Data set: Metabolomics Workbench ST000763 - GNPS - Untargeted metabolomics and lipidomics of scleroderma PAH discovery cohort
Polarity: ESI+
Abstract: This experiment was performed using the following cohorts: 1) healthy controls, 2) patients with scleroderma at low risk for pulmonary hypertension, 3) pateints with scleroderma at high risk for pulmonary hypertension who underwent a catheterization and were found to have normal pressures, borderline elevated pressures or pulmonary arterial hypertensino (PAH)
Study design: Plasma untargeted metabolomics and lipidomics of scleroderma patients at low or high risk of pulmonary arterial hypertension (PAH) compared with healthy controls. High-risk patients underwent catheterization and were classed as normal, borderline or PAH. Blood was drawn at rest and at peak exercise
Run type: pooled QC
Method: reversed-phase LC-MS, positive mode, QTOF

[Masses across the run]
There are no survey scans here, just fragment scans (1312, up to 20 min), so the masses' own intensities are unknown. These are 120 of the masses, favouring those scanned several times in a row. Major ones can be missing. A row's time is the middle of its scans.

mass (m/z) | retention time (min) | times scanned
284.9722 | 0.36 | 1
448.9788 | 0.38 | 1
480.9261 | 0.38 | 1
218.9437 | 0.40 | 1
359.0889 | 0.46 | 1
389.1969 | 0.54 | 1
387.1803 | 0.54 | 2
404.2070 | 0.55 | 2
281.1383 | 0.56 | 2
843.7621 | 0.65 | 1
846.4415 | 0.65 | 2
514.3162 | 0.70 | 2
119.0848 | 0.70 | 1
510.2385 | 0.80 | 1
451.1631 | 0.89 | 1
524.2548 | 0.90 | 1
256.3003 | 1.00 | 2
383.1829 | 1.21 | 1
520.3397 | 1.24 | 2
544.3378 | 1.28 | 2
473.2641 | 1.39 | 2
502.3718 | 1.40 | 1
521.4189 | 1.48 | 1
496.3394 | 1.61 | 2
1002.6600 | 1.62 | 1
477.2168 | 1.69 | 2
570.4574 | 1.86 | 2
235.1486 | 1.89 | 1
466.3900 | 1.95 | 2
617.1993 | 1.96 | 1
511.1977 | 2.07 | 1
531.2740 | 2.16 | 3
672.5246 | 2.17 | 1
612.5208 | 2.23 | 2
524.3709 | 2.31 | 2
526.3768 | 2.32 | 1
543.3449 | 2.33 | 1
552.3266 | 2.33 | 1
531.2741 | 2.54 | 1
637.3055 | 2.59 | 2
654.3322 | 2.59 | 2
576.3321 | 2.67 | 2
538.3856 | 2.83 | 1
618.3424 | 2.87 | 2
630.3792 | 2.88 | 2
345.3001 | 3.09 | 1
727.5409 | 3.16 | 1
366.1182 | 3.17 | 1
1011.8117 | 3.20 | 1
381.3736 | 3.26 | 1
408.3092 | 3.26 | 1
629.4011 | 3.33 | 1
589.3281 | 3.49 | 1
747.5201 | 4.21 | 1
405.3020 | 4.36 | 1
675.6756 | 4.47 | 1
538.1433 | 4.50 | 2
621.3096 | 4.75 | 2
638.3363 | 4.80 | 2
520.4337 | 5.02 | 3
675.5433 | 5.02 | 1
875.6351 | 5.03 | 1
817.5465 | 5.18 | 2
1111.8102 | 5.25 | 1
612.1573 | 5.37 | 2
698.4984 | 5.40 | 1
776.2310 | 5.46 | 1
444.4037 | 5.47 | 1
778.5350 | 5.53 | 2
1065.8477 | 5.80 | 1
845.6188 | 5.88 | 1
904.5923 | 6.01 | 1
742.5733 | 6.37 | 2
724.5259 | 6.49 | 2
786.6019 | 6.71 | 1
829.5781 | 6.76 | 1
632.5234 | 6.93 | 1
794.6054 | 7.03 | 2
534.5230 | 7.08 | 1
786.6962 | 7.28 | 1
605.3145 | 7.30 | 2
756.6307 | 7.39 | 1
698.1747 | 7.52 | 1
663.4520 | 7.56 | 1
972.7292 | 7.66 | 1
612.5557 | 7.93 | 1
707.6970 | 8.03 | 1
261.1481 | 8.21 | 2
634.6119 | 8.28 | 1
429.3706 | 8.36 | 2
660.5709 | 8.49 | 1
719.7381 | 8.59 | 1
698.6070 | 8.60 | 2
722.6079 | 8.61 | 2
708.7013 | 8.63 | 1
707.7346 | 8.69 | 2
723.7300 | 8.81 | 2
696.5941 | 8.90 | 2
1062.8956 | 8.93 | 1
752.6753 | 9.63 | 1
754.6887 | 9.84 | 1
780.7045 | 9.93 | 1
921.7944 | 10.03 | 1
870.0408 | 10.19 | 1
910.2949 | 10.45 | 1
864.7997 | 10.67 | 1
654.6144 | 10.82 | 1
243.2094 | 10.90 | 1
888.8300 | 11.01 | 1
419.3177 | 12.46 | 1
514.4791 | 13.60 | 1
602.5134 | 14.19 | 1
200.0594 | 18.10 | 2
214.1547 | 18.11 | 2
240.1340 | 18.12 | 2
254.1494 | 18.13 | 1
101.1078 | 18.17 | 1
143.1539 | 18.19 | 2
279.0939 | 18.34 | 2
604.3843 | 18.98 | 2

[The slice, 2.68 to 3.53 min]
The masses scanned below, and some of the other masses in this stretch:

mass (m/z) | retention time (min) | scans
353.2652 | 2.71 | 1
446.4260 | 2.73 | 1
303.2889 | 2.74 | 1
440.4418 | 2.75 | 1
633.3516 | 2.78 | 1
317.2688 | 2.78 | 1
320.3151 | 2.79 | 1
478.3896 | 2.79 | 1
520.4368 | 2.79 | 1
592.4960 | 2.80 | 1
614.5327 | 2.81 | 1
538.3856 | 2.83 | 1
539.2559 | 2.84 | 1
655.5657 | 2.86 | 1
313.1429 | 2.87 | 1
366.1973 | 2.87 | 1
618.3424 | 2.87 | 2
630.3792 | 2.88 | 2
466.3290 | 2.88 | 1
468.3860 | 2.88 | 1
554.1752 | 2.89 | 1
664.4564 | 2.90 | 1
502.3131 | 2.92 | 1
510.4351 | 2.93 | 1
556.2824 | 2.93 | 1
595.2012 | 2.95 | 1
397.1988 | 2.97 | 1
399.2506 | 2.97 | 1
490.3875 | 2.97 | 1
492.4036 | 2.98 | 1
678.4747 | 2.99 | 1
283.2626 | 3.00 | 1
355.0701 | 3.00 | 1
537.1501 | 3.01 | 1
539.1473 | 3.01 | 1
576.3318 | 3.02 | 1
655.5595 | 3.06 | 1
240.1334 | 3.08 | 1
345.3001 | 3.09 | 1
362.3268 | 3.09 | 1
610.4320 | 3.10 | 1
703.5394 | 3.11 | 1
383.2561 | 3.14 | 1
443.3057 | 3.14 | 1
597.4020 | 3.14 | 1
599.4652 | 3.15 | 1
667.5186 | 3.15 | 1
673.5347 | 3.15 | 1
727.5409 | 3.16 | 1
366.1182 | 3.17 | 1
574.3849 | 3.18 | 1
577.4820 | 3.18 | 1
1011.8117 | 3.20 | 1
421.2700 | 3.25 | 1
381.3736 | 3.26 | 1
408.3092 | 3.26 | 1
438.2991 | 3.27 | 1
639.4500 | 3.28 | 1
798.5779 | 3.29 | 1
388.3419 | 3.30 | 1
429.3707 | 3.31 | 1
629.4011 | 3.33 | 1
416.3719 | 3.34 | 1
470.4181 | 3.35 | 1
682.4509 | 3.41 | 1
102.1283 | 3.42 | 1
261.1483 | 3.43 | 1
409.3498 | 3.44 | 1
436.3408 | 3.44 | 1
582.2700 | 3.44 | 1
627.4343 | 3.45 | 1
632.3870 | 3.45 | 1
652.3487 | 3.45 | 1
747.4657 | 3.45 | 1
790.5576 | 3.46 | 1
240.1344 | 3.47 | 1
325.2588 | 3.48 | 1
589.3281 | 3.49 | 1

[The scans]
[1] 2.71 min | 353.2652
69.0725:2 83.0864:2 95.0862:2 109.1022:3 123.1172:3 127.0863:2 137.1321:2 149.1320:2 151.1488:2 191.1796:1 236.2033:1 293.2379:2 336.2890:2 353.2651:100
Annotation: Fragments with one fitting formula: 151.1488 C11H19+, 137.1321 C10H17+, 123.1172 C9H15+, 109.1022 C8H13+, 95.0862 C7H11+, 83.0864 C6H11+.

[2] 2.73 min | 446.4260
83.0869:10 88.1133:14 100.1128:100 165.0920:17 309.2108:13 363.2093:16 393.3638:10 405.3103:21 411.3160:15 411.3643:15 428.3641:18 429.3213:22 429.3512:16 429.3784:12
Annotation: Fragments with one fitting formula: 100.1128 C6H14N+, 88.1133 C5H14N+.

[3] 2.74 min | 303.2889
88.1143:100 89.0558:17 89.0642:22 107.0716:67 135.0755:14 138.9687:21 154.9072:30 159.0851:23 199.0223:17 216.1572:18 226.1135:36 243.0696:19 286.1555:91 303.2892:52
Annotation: Composition C18H39O3+; not identified further. Another ion of the same compound would help confirm this.

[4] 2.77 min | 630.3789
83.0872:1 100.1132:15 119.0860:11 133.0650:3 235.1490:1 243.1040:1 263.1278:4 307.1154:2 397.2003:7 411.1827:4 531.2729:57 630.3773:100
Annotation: Ranked ion formulas (unconfirmed): C39H52NO6+ 0.25. Fragments with one fitting formula: 119.0860 C9H11+, 100.1132 C6H14N+.

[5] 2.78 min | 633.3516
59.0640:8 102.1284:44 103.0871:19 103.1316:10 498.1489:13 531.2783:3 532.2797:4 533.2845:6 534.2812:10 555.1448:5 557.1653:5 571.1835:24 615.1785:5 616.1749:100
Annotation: Fragments with one fitting formula: 103.0871 C4H11N2O+, 102.1284 C6H16N+.

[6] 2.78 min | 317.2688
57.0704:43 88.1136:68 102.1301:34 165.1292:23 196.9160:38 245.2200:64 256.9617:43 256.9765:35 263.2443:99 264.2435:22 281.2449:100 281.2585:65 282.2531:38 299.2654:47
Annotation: Likely formula C18H36O4 ([M+H]+, ion C18H37O4+).

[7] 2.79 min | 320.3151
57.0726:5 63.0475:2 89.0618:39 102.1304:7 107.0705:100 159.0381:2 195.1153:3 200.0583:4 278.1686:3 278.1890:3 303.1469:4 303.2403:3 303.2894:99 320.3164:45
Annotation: Best ion formula, uncertain: C18H42NO3+. A better scan would help confirm this.
Assigned peaks: 320.3164 = precursor; 303.2894 = C18H39O3+ loss of NH3; 107.0705 = C4H11O3+
Possible structures for C18H38O3 [M+NH4]+ (probability): 2-(2-tetradecoxyethoxy)ethanol, CCCCCCCCCCCCCCOCCOCCO: 34%; none of these: 66%

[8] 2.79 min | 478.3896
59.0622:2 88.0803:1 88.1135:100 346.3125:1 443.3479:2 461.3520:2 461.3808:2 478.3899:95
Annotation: Best ion formula, uncertain: C29H52NO4+. A better scan would help confirm this.

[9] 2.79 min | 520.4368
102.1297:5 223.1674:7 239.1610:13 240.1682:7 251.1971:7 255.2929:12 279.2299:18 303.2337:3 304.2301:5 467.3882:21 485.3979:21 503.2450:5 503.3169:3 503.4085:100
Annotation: Ranked ion formulas (unconfirmed): C32H58NO4+ 0.78. Under C32H58NO4+: assigned ions: 503.4085 C32H55O4+, 485.3979 C32H53O3+, 467.3882 C32H51O2+.

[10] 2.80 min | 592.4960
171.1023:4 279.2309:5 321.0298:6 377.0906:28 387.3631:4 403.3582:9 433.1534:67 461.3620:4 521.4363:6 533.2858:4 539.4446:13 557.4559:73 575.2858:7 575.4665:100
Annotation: Likely formula C36H62O5 ([M+NH4]+, ion C36H66NO5+).
Assigned peaks: 575.4665 = C36H63O5+ loss of NH3; 557.4559 = C36H61O4+ loss of H2O + NH3; 539.4446 = C36H59O3+ loss of 2 H2O + NH3; 521.4363 = C36H57O2+; 461.3620 = C29H49O4+; 403.3582 = C27H47O2+; 387.3631 = C27H47O+; 279.2309 = C18H31O2+

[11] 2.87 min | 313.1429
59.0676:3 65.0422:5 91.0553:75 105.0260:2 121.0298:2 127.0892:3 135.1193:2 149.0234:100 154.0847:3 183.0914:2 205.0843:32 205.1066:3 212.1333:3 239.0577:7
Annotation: Likely Benzyl butyl phthalate, CCCCOC(=O)c1ccccc1C(=O)OCc1ccccc1 or a close isomer (C19H20O4, [M+H]+). Class: Benzene and substituted derivatives. A better scan would help confirm this.
Assigned peaks: 149.0234 = C8H5O3+; 91.0553 = C7H7+

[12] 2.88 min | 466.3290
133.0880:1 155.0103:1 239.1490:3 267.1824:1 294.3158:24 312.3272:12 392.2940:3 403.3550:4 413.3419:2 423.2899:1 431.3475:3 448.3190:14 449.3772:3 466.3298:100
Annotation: Probably LPE O-18:1, C23H48NO6P, as [M+H]+.
Assigned peaks: 466.3298 = precursor; 448.3190 = C23H47NO5P+ loss of H2O; 423.2899 = C21H44O6P+ loss of C2H5N; 392.2940 = C20H43NO4P+ loss of C3H6O2; 312.3272 = C20H42NO+; 294.3158 = C20H40N+; 155.0103 = C3H8O5P+

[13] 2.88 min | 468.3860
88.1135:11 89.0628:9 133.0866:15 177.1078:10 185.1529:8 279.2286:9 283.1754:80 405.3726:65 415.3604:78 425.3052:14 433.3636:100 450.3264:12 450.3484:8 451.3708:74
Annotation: Fragments with one fitting formula: 133.0866 C6H13O3+.

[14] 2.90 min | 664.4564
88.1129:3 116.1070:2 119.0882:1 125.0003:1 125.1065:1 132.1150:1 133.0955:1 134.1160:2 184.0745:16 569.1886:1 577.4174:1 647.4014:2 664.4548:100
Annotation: Best ion formula, uncertain: C34H67NO9P+. A better scan would help confirm this.
Assigned peaks: 664.4548 = precursor; 184.0745 = C5H15NO4P+; 125.0003 = C2H6O4P+; 116.1070 = C6H14NO+; 88.1129 = C5H14N+

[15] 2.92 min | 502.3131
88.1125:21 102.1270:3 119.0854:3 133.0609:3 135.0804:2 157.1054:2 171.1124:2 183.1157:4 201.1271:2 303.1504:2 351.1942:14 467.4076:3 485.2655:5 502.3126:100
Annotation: Fragments with one fitting formula: 119.0854 C9H11+, 102.1270 C6H16N+, 88.1125 C5H14N+.

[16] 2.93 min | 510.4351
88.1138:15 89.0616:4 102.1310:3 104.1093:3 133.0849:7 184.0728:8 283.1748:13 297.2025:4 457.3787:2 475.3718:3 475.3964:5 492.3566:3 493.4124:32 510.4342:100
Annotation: Likely formula C27H56O7 ([M+NH4]+, ion C27H60NO7+). Class: Organooxygen compounds. A better scan would help confirm this.
Assigned peaks: 510.4342 = precursor; 493.4124 = C27H57O7+ loss of NH3; 283.1748 = C12H27O7+
Possible structures for C27H56O7 [M+NH4]+ (probability): CCCCCCCCCCCCCCCOCCOCCOCCOCCOCCOCCO: 46%; none of these: 54%

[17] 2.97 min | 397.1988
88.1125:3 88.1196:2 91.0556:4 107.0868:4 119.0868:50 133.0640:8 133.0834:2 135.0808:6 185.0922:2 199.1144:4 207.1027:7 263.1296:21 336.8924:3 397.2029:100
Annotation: Composition C24H29O5+; not identified further.
Assigned peaks: 397.2029 = precursor; 263.1296 = C15H19O4+; 207.1027 = C12H15O3+; 135.0808 = C9H11O+; 133.0640 = C9H9O+; 119.0868 = C9H11+; 107.0868 = C8H11+
Possible structures for C24H30O6 [M+H-H2O]+ (probability): Dimethyldibenzylidene sorbitol, Cc1ccc(C2OC3COC(c4ccc(C)c(C)c4)OC3C(C(O)CO)O2)cc1C: 21%; Cc1ccc(C)c(C2OC3COC(c4cc(C)ccc4C)OC3C(C(O)CO)O2)c1: 4%; none of these: 75%

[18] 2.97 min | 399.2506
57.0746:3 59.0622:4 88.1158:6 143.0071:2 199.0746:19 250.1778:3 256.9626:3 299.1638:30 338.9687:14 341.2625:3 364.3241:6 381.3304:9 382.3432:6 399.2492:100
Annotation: Likely Tri(butoxyethyl)phosphate, CCCCOCCOP(=O)(OCCOCCCC)OCCOCCCC or a close isomer (C18H39O7P, [M+H]+).

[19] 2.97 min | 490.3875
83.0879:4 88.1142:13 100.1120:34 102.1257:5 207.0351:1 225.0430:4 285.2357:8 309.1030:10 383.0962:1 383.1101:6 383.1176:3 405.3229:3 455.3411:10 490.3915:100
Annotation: Best ion formula, uncertain: C30H52NO4+. A better scan would help confirm this.

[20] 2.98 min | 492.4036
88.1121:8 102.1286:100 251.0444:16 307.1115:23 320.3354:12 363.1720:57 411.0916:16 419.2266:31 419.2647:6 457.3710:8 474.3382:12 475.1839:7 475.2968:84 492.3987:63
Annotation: Fragments with one fitting formula: 102.1286 C6H16N+, 88.1121 C5H14N+.

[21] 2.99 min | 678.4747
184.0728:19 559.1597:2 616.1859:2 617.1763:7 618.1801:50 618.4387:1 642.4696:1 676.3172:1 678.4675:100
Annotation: Best ion formula, uncertain: C35H69NO9P+.

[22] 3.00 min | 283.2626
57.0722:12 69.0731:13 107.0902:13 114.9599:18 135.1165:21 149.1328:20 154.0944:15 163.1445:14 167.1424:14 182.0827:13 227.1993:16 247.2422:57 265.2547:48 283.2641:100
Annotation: Precursor loses 2 H2O to 247.2422, C4H8 to 227.1993.

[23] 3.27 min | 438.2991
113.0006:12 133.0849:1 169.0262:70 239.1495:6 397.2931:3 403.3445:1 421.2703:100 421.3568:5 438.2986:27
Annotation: Ranked ion formulas (unconfirmed): C21H45NO6P+ 0.48.

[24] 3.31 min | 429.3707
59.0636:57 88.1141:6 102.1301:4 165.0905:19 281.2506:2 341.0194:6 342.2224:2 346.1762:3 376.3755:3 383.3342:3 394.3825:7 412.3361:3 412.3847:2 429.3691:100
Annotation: Best ion formula, uncertain: C29H49O2+. A better scan would help confirm this.

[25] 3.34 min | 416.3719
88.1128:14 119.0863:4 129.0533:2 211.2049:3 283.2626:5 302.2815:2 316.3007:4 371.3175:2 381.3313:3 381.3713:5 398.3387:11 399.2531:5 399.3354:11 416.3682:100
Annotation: Ranked ion formulas (unconfirmed): C24H50NO4+ 0.39. Fragments with one fitting formula: 119.0863 C9H11+, 88.1128 C5H14N+.

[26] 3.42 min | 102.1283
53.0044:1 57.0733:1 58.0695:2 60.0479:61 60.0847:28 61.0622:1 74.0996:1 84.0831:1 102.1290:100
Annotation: Best ion formula, uncertain: C6H16N+.

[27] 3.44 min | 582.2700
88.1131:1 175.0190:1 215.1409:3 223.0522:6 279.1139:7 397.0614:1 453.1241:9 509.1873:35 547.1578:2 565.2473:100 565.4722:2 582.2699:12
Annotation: Best ion formula, uncertain: C29H46NO7P2+.
Assigned peaks: 582.2699 = precursor; 565.2473 = C29H43O7P2+ loss of NH3; 509.1873 = C25H35O7P2+ loss of C4H11N; 453.1241 = C21H27O7P2+; 223.0522 = C11H12O3P+

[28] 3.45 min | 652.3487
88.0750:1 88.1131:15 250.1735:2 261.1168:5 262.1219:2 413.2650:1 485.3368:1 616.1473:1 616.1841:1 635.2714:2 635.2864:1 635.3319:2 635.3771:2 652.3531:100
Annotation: Ranked ion formulas (unconfirmed): C37H50NO9+ 0.12. Fragments with one fitting formula: 88.1131 C5H14N+, 88.0750 C4H10NO+.

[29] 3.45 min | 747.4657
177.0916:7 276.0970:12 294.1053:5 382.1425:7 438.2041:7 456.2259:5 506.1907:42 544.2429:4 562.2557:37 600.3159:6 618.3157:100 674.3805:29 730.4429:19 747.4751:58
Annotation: Ranked ion formulas (unconfirmed): C43H63N4O7+ 0.08. Precursor loses NH3 to 730.4429.

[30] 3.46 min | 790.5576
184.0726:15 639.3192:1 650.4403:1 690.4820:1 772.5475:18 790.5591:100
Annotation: Best ion formula, uncertain: C42H81NO10P+. Class: Glycerophospholipids.
Assigned peaks: 790.5591 = precursor; 772.5475 = C42H79NO9P+ loss of H2O; 184.0726 = C5H15NO4P+

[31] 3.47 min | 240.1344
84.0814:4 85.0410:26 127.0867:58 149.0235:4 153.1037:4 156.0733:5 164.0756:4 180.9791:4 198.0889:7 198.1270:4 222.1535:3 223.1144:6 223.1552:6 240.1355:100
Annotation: Precursor loses C3H6 to 198.0889. Fragments with one fitting formula: 84.0814 C5H10N+.

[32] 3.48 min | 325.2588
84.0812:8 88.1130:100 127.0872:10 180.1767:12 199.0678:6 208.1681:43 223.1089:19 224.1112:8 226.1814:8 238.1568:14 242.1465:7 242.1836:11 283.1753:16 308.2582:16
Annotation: Ranked ion formulas (unconfirmed): C17H33N4O2+ 0.59. Top candidate: [M+H]+ of C17H32N4O2. Under C17H33N4O2+: fragment formulas: 238.1568 C12H20N3O2+, 226.1814 C13H24NO2+, 127.0872 C6H11N2O+, 88.1130 C5H14N+, 84.0812 C5H10N+.

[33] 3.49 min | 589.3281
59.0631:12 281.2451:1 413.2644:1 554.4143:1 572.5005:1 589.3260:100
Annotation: Best ion formula, uncertain: C35H45N2O6+. Another ion of the same compound would help confirm this.

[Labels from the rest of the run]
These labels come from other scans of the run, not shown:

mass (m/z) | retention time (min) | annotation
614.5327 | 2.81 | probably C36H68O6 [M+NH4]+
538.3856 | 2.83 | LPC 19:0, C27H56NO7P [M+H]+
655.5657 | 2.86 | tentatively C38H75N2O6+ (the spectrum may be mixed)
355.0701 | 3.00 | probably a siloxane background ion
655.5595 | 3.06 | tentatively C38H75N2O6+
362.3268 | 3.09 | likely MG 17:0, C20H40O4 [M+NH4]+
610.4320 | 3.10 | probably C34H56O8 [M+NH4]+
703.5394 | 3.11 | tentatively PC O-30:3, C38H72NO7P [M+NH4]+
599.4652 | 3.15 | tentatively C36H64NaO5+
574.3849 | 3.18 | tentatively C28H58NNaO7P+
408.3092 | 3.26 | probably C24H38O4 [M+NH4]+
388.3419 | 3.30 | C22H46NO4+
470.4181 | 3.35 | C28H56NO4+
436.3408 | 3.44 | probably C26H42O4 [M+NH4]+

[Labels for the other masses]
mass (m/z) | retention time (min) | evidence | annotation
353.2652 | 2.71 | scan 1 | unlabelled
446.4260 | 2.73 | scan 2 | unlabelled
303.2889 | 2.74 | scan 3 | probably C18H39O3+
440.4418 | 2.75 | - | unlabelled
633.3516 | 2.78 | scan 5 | unlabelled
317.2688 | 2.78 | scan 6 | probably C18H36O4 [M+H]+
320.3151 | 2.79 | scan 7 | tentatively C18H42NO3+, in a PEG-type series, so probably a contaminant
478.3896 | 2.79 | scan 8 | tentatively C29H52NO4+
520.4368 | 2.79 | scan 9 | unlabelled
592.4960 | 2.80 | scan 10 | probably C36H62O5 [M+NH4]+
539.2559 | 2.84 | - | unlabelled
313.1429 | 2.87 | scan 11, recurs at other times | likely Benzyl butyl phthalate or an isomer, C19H20O4 [M+H]+, usually a lab contaminant (perhaps background, or a peak's tail)
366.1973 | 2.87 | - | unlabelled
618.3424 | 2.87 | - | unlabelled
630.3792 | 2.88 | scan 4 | unlabelled
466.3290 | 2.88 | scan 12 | likely LPE O-18:1, C23H48NO6P [M+H]+
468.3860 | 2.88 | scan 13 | unlabelled
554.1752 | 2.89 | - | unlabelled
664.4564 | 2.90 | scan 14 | tentatively C34H67NO9P+
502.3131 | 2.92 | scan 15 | unlabelled
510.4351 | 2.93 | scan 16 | probably C27H56O7 [M+NH4]+
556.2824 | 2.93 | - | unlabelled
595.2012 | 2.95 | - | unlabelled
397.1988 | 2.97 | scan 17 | C24H29O5+
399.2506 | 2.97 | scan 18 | likely Tri(butoxyethyl)phosphate or an isomer, C18H39O7P [M+H]+, usually a lab contaminant
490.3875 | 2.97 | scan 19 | tentatively C30H52NO4+
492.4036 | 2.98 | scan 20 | unlabelled
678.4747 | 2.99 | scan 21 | tentatively C35H69NO9P+
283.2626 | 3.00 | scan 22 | unlabelled
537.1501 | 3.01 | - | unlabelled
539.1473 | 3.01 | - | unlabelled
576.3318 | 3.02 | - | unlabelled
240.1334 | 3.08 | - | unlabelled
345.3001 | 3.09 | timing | probably [M+H]+ of the molecule that gives 362.3268 (likely MG 17:0)
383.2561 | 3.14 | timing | probably [M+K]+ of the molecule that gives 362.3268 (likely MG 17:0)
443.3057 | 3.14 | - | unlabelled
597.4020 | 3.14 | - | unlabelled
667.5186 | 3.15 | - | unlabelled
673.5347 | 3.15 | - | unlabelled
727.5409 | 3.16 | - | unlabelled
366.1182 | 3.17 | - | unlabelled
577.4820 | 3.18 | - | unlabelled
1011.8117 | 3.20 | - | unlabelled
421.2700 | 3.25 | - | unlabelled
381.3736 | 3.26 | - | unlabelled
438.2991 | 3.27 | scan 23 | unlabelled
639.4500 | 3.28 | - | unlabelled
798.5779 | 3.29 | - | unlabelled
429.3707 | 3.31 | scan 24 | tentatively C29H49O2+
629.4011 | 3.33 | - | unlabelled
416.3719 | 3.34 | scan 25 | unlabelled
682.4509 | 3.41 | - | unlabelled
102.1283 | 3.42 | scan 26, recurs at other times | tentatively C6H16N+ (perhaps background, or a peak's tail)
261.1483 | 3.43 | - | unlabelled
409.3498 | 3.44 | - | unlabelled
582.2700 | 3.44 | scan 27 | tentatively C29H46NO7P2+
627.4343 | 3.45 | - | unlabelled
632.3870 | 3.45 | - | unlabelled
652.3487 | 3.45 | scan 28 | unlabelled
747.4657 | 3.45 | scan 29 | unlabelled
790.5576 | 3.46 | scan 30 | tentatively C42H81NO10P+
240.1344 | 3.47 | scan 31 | unlabelled
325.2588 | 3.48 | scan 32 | unlabelled
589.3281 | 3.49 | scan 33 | tentatively C35H45N2O6+

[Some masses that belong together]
- At 3.09 min, 3 masses probably come from one molecule, likely MG 17:0 (C20H40O4): 362.3268 [M+NH4]+, 345.3001 [M+H]+ and 383.2561 [M+K]+.